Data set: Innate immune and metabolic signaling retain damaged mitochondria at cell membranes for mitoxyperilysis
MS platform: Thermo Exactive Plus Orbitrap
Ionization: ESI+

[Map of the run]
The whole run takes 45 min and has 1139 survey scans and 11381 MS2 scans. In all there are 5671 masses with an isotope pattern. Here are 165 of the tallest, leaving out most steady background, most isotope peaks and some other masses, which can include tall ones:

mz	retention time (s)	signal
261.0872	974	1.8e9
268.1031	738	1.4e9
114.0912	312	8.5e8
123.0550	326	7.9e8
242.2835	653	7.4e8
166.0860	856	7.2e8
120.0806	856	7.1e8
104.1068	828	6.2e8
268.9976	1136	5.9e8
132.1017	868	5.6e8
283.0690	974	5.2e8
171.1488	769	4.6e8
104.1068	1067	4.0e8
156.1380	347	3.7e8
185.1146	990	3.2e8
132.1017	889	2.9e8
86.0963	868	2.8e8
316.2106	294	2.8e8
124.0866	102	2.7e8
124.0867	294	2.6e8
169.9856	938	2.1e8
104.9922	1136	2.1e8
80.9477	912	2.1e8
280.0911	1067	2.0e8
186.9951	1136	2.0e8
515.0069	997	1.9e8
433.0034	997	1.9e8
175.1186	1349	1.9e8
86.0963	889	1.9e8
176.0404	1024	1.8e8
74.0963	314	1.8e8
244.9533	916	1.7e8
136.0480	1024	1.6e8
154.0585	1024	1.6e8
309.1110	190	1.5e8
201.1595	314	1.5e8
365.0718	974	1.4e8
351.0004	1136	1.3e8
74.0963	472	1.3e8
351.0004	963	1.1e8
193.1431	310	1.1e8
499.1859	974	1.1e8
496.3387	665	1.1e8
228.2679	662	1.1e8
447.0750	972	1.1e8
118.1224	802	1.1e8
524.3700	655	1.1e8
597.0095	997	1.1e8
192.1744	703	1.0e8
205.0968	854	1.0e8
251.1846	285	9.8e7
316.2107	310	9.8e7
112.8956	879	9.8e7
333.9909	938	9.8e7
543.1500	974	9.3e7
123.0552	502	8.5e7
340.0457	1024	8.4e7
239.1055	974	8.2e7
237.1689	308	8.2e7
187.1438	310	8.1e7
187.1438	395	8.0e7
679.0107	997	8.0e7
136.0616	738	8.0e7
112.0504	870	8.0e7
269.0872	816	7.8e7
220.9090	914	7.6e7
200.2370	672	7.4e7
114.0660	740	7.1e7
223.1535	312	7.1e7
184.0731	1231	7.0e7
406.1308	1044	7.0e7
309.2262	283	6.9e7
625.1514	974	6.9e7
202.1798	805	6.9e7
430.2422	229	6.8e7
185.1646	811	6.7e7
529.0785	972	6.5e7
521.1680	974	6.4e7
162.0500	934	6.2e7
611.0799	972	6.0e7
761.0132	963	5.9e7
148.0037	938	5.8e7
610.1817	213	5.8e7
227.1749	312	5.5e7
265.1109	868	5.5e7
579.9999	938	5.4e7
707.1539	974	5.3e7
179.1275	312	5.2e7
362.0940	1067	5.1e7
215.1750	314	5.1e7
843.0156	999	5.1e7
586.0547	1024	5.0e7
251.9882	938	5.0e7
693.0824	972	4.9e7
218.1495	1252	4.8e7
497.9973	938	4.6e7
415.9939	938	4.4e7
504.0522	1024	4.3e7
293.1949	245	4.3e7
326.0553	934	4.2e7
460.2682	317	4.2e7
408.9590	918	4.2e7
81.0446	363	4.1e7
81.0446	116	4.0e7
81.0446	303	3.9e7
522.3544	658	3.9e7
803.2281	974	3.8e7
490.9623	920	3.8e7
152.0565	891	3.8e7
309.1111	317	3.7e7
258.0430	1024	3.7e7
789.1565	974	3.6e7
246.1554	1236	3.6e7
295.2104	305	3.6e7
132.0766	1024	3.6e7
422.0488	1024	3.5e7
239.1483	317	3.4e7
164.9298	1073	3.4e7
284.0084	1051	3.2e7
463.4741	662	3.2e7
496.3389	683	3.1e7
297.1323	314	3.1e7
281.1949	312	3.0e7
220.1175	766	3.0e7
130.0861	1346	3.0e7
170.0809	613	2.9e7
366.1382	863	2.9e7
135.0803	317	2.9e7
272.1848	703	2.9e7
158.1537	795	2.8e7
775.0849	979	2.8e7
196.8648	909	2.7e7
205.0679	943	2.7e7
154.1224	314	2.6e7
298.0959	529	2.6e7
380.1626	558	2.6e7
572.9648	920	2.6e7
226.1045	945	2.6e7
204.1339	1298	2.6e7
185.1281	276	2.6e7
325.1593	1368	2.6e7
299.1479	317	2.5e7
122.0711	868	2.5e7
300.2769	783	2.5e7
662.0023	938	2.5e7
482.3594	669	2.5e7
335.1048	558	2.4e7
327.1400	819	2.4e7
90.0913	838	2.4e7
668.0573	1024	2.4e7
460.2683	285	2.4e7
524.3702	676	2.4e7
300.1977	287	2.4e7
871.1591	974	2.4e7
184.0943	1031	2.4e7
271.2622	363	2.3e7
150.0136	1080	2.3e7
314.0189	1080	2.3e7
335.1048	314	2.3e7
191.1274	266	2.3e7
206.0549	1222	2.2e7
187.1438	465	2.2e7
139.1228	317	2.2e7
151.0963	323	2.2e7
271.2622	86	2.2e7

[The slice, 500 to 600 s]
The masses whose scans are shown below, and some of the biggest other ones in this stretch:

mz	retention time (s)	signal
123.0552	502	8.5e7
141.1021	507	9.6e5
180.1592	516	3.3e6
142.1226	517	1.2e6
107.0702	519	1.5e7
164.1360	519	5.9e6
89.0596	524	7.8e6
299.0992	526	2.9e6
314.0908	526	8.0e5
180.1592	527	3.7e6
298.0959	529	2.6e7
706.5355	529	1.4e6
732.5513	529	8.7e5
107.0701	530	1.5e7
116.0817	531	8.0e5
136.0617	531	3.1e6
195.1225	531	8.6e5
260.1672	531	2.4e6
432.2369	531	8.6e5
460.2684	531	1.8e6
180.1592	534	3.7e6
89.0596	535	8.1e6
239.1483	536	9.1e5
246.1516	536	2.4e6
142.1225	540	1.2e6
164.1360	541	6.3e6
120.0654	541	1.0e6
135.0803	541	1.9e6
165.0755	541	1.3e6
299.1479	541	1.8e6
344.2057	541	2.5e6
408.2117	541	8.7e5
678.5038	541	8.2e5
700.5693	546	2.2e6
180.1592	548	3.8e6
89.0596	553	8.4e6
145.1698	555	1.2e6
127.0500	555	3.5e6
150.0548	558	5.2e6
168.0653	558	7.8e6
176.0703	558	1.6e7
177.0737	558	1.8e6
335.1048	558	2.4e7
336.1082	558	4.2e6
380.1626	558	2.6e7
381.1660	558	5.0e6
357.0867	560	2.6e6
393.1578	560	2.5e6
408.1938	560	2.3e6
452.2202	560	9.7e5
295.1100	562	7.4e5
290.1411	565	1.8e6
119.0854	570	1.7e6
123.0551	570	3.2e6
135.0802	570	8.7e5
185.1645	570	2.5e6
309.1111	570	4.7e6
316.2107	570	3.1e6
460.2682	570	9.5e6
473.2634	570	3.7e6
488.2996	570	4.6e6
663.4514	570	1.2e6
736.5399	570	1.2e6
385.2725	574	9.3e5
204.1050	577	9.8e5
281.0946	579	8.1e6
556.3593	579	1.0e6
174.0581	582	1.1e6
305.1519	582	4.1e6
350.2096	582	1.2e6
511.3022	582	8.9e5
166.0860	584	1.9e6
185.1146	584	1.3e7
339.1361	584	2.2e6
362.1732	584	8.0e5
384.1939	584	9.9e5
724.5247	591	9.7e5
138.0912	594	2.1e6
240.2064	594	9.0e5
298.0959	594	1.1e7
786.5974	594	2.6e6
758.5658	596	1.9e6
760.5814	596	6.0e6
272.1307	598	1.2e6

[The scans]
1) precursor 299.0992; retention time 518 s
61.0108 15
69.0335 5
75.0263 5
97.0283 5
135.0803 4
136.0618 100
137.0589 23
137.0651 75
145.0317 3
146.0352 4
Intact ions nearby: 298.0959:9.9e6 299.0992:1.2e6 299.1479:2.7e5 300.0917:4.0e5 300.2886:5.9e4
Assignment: [M+H]+ of C11H15N5O3S, probably 5'-methylthioadenosine, CSCC1OC(n2cnc3c(N)ncnc32)C(O)C1O. Class: 5'-deoxyribonucleosides. What was isolated is the M+1 isotope of that ion.

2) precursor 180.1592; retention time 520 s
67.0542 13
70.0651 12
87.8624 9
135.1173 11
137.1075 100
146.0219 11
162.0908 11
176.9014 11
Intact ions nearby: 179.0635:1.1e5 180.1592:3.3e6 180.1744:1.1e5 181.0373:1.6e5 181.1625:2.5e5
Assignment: No annotation.

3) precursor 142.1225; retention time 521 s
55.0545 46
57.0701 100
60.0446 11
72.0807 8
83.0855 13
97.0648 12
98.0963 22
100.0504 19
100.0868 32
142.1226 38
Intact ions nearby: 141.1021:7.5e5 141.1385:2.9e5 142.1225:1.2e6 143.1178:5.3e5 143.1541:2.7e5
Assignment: Tentative composition C8H16NO+.
Annotated peaks: 142.1226 precursor; 98.0963 C6H12N+; 97.0648 C6H9O+; 83.0855 C6H11+; 72.0807 C4H10N+; 60.0446 C2H6NO+; 57.0701 C4H9+; 55.0545 C4H7+

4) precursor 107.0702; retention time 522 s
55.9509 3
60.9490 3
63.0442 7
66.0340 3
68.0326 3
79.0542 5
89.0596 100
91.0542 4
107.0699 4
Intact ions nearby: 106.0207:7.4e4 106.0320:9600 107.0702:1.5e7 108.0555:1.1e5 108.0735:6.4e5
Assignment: Tentatively Diethylene glycol, OCCOCCO or a related isomer (C4H10O3, [M+H]+). Class: Organooxygen compounds.
Annotated peaks: 107.0699 precursor; 89.0596 C4H9O2+; 63.0442 C2H7O2+
Ranked candidates for C4H10O3 [M+H]+: Diethylene glycol, OCCOCCO 0.47; none of these 0.53

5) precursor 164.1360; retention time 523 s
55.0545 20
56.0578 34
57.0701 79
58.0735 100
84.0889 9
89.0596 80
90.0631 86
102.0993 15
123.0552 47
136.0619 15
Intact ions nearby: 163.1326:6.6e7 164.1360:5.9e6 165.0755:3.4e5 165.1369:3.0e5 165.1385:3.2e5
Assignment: No confident match or formula.

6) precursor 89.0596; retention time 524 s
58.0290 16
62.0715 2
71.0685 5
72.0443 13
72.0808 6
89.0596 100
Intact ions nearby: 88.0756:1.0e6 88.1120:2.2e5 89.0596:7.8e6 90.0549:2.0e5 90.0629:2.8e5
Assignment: Tentative composition C4H9O2+. May be an in-source fragment.

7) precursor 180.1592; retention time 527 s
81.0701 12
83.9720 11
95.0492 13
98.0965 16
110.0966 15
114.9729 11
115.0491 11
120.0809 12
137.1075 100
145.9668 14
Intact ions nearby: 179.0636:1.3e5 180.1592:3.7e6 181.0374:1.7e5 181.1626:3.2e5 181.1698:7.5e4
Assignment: Not annotated.

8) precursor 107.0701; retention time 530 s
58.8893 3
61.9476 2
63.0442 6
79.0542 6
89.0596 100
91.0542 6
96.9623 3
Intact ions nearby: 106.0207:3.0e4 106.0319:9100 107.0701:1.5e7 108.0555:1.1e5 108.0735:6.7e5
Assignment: Tentatively Diethylene glycol, OCCOCCO or a related isomer (C4H10O3, [M+H]+).
Annotated peaks: 89.0596 C4H9O2+; 63.0442 C2H7O2+
Ranked candidates for C4H10O3 [M+H]+: Diethylene glycol, OCCOCCO 0.47; none of these 0.53

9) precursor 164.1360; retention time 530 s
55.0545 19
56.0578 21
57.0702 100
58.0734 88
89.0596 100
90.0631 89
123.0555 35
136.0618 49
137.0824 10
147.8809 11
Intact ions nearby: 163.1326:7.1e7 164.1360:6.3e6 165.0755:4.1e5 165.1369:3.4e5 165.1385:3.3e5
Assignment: Not annotated.

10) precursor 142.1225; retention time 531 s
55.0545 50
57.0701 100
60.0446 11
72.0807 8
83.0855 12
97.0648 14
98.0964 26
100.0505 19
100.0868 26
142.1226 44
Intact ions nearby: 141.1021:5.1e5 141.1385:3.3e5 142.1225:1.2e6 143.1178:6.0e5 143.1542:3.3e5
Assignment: Tentative composition C8H16NO+.
Annotated peaks: 142.1226 precursor; 98.0964 C6H12N+; 97.0648 C6H9O+; 83.0855 C6H11+; 72.0807 C4H10N+; 60.0446 C2H6NO+; 57.0701 C4H9+; 55.0545 C4H7+

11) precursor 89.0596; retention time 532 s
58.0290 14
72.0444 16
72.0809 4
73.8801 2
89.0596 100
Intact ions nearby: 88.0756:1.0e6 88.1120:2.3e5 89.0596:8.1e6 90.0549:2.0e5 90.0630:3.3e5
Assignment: Tentative composition C4H9O2+. May be an in-source fragment.

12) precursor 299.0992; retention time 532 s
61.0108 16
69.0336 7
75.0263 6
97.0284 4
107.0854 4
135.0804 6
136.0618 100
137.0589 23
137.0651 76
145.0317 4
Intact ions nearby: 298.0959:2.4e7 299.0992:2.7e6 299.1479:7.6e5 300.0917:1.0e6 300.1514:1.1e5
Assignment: [M+H]+ of C11H15N5O3S, probably 5'-methylthioadenosine, CSCC1OC(n2cnc3c(N)ncnc32)C(O)C1O. Class: 5'-deoxyribonucleosides. What was isolated is the M+1 isotope of that ion.

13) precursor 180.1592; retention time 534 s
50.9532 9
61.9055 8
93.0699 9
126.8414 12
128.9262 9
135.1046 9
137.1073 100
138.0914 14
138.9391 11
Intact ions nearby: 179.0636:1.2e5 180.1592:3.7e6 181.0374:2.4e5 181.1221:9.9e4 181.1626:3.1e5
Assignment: Unassigned.

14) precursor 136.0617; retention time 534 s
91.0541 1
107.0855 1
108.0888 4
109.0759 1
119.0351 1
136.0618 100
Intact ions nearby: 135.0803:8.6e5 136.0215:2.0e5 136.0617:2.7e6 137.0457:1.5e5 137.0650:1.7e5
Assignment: Tentative composition C5H6N5+.

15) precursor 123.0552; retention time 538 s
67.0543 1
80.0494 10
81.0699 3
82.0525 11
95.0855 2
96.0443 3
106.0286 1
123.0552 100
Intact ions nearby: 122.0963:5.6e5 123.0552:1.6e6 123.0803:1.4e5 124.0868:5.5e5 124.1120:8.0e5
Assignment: Tentatively Nicotinamide, NC(=O)c1cccnc1 (C6H6N2O, [M+H]+).
Annotated peaks: 123.0552 precursor; 106.0286 C6H4NO+; 96.0443 C5H6NO+; 80.0494 C5H6N+; 67.0543 C5H7+
Ranked candidates for C6H6N2O [M+H]+: Nicotinamide, NC(=O)c1cccnc1 0.63; none of these 0.37

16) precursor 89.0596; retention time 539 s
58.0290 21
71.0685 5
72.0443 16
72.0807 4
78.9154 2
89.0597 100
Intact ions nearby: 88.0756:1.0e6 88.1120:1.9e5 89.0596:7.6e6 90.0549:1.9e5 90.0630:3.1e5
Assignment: Low-mass fragments fit 58.0290 C2H4NO+.

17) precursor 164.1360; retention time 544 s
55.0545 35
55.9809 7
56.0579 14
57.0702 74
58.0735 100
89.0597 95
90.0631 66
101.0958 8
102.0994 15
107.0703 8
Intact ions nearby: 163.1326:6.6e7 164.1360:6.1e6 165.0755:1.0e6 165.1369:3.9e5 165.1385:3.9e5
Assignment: Not annotated.

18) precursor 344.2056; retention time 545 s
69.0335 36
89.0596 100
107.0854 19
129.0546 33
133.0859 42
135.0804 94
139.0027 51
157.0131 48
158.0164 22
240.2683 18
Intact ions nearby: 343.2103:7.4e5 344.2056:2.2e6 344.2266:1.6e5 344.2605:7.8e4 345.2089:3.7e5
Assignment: Ion C17H30NO6+, likely [M+NH4]+ of C17H26O6; structure open.
Annotated peaks: 157.0131 C6H5O5+; 135.0804 C9H11O+; 133.0859 C6H13O3+; 129.0546 C6H9O3+; 107.0854 C8H11+; 89.0596 C4H9O2+; 69.0335 C4H5O+

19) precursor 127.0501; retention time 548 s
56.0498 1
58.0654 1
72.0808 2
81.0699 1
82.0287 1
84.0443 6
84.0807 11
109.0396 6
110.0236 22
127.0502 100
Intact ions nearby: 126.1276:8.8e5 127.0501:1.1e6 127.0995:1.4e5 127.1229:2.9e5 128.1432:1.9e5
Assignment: Tentatively Thymine, Cc1cnc(O)nc1O (C5H6N2O2, [M+H]+). Class: Diazines.
Annotated peaks: 127.0502 precursor; 110.0236 C5H4NO2+; 109.0396 C5H5N2O+; 84.0443 C4H6NO+; 82.0287 C4H4NO+; 56.0498 C3H6N+
Ranked candidates for C5H6N2O2 [M+H]+: Thymine, Cc1cnc(O)nc1O 0.61; 5-methyl-1,2-dihydropyridazine-3,4-dione, Cc1c[nH][nH]c(=O)c1=O 0.12; none of these 0.27

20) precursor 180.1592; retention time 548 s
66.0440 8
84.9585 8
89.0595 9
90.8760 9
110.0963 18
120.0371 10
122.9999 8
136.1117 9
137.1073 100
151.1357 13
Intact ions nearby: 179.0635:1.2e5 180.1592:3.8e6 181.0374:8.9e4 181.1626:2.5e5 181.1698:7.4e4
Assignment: No annotation.

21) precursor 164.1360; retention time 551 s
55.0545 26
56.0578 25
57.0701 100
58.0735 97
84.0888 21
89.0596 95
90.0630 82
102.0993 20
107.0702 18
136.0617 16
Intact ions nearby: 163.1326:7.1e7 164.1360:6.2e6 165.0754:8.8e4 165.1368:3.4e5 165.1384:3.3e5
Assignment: Not annotated.

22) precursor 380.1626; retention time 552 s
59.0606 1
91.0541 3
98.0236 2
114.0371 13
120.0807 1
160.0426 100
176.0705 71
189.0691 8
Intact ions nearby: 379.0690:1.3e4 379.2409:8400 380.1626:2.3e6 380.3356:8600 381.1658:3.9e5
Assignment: Candidate ion formulas, none certain: C18H26N3O4S+, score 0.87. The first would be C18H25N3O4S as [M+H]+. If C18H26N3O4S+: fragments: 176.0705 C10H10NO2+, 160.0426 C6H10NO2S+, 114.0371 C5H8NS+.

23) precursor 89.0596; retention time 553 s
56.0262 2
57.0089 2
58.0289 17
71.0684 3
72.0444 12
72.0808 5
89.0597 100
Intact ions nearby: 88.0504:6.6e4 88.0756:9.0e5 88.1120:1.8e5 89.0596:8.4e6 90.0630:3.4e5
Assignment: Tentative composition C4H9O2+. May be an in-source fragment.

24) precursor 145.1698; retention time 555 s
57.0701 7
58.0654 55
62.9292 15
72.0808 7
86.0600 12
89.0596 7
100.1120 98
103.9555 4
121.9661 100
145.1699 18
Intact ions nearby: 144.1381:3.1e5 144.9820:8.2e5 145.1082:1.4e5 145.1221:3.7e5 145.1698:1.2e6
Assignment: Ion C8H21N2+, likely [M+H]+ of C8H20N2; structure open. Class: Organonitrogen compounds. The spectrum may be mixed.
Annotated peaks: 145.1699 precursor; 100.1120 C6H14N+; 72.0808 C4H10N+; 58.0654 C3H8N+; 57.0701 C4H9+
Ranked candidates for C8H20N2 [M+H]+: 1-N,1-N,3-N,3-N-tetramethylbutane-1,3-diamine, CC(CCN(C)C)N(C)C 0.08; 1-N,3-N-diethylbutane-1,3-diamine, CCNCCC(C)NCC 0.03; none of these 0.89

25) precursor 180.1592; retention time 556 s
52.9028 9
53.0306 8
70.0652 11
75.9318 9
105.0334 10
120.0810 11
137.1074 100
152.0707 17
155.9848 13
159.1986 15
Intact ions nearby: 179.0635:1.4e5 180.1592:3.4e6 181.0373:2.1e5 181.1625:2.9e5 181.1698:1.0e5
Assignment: No annotation.

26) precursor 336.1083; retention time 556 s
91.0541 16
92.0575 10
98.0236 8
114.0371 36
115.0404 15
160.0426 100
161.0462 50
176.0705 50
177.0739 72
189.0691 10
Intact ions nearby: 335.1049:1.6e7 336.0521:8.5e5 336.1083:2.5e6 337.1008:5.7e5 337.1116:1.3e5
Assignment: Ion formula C16H19N2O4S+; adduct and structure open. Class: Peptidomimetics. What was isolated is the M+1 isotope of that ion.

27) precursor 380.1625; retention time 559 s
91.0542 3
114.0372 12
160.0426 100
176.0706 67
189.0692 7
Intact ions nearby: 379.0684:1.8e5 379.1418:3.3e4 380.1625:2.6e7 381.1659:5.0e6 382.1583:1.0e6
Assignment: Candidate ion formulas, none certain: C18H26N3O4S+, score 0.88. The first would be C18H25N3O4S as [M+H]+. If C18H26N3O4S+: fragments: 176.0706 C10H10NO2+, 160.0426 C6H10NO2S+, 114.0372 C5H8NS+.

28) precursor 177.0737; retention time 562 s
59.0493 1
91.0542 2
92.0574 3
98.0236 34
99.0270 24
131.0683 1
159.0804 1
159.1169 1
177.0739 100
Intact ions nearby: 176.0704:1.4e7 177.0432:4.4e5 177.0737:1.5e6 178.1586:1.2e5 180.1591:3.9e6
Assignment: Ion C10H10NO2+, likely [M+H]+ of C10H9NO2; structure open. What was isolated is the M+1 isotope of that ion.

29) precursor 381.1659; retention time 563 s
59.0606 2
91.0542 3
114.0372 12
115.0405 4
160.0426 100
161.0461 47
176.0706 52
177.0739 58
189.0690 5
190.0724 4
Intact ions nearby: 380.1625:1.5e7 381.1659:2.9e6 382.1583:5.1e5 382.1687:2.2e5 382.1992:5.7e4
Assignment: Tentative composition C18H30KO6+. Another ion of the same compound would help confirm this. Some main peaks are unassigned, so the spectrum may be mixed.

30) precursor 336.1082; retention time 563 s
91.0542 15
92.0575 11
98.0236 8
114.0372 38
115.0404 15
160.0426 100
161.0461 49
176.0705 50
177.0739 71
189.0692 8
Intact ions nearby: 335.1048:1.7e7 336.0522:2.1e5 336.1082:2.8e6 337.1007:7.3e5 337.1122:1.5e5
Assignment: Ion formula C16H19N2O4S+; adduct and structure open. Class: Peptidomimetics. What was isolated is the M+1 isotope of that ion.

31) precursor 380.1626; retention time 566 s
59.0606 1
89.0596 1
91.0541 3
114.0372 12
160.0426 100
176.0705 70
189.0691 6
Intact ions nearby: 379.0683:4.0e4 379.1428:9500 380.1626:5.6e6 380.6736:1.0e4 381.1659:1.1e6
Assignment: Candidate ion formulas, none certain: C18H26N3O4S+, score 0.89. The first would be C18H25N3O4S as [M+H]+. If C18H26N3O4S+: fragments: 176.0705 C10H10NO2+, 160.0426 C6H10NO2S+, 114.0372 C5H8NS+.

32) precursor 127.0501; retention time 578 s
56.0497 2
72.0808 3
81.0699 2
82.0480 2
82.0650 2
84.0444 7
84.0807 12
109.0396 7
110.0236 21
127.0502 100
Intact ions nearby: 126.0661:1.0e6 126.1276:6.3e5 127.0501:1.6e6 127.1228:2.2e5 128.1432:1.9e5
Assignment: [M+H]+ of C5H6N2O2, probably Thymine, Cc1cnc(O)nc1O. Class: Diazines.
Annotated peaks: 127.0502 precursor; 110.0236 C5H4NO2+; 109.0396 C5H5N2O+; 84.0444 C4H6NO+; 56.0497 C3H6N+
Ranked candidates for C5H6N2O2 [M+H]+: Thymine, Cc1cnc(O)nc1O 0.84; none of these 0.16

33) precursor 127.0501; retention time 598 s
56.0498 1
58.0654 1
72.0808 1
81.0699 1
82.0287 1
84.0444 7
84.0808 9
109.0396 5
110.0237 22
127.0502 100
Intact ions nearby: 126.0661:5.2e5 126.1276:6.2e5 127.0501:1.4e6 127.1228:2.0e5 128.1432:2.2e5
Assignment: Tentatively Thymine, Cc1cnc(O)nc1O or a related isomer (C5H6N2O2, [M+H]+).
Annotated peaks: 127.0502 precursor; 110.0237 C5H4NO2+; 109.0396 C5H5N2O+; 84.0444 C4H6NO+; 82.0287 C4H4NO+; 56.0498 C3H6N+
Ranked candidates for C5H6N2O2 [M+H]+: Thymine, Cc1cnc(O)nc1O 0.38; 5-methyl-1,2-dihydropyridazine-3,4-dione, Cc1c[nH][nH]c(=O)c1=O 0.12; none of these 0.50

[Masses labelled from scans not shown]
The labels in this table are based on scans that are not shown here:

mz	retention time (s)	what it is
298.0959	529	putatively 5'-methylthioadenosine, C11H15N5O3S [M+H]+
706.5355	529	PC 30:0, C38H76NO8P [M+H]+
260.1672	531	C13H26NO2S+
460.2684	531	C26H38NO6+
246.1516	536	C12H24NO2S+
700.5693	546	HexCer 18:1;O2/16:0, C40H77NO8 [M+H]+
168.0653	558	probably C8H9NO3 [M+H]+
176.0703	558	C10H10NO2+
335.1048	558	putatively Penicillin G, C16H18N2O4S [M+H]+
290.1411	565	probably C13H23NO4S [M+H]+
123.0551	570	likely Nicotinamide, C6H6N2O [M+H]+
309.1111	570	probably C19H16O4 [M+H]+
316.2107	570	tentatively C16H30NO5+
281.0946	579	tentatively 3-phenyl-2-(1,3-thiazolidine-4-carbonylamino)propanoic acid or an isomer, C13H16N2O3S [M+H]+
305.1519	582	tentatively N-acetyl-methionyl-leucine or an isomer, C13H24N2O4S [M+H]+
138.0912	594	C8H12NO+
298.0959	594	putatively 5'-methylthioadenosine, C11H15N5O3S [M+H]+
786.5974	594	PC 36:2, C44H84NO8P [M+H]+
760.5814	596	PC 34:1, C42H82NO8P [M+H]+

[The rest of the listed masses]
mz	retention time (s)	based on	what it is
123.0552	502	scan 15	tentatively Nicotinamide, C6H6N2O [M+H]+
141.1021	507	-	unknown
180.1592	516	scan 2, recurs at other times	unknown (perhaps background, or a peak's tail)
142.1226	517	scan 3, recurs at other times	tentatively C8H16NO+ (perhaps background, or a peak's tail)
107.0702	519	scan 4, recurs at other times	tentatively Diethylene glycol or an isomer, C4H10O3 [M+H]+, usually a lab contaminant (perhaps background, or a peak's tail)
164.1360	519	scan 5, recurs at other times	unknown (perhaps background, or a peak's tail)
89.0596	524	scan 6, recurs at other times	tentatively C4H9O2+ (perhaps background, or a peak's tail)
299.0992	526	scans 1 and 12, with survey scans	probably an isotope peak of 298.0959
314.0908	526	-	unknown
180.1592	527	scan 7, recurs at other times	unknown (perhaps background, or a peak's tail)
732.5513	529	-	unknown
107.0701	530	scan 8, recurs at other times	tentatively Diethylene glycol or an isomer, C4H10O3 [M+H]+, usually a lab contaminant (perhaps background, or a peak's tail)
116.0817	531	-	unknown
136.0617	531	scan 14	tentatively C5H6N5+
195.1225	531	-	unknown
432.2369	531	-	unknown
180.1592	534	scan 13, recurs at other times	unknown (perhaps background, or a peak's tail)
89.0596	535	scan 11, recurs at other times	tentatively C4H9O2+ (perhaps background, or a peak's tail)
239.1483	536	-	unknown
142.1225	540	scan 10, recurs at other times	tentatively C8H16NO+ (perhaps background, or a peak's tail)
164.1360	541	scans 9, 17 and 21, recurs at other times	unknown (perhaps background, or a peak's tail)
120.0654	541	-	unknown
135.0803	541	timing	probably an in-source fragment of the molecule that gives 344.2057 (C17H26O6)
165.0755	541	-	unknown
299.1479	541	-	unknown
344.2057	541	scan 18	probably C17H26O6 [M+NH4]+
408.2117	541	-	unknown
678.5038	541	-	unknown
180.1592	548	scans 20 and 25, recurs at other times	unknown (perhaps background, or a peak's tail)
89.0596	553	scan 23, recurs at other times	tentatively C4H9O2+ (perhaps background, or a peak's tail)
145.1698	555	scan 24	probably C8H20N2 [M+H]+ (the spectrum may be mixed)
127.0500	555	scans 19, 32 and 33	likely Thymine, C5H6N2O2 [M+H]+
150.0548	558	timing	probably [M+H-H2O]+ of the molecule that gives 168.0653 (C8H9NO3)
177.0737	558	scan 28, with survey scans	probably an isotope peak of 176.0703
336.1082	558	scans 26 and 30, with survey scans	probably an isotope peak of 335.1048
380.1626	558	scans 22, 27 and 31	unknown
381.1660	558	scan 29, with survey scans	probably an isotope peak of 380.1626, and not the ion that its scan alone suggests
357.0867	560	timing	probably [M+Na]+ of the molecule that gives 335.1048 (putatively Penicillin G)
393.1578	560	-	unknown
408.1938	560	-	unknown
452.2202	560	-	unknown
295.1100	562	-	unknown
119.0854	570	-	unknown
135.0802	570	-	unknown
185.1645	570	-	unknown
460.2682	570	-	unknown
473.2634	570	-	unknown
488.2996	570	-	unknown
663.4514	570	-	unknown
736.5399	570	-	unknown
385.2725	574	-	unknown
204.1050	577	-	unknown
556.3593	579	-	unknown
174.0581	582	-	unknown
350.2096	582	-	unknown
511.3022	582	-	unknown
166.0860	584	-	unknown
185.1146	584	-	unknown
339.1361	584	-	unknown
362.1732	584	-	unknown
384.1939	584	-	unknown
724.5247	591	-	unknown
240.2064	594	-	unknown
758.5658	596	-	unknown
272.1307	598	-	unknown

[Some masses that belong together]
- At 541 s, 2 masses probably come from one molecule, C17H26O6: 344.2057 [M+NH4]+ and 135.0803 fragment.
- At 558 s, 2 masses probably come from one molecule, putatively Penicillin G (C16H18N2O4S): 335.1048 [M+H]+ and 357.0867 [M+Na]+.
- At 558 s, 2 masses probably come from one molecule, C8H9NO3: 168.0653 [M+H]+ and 150.0548 [M+H-H2O]+.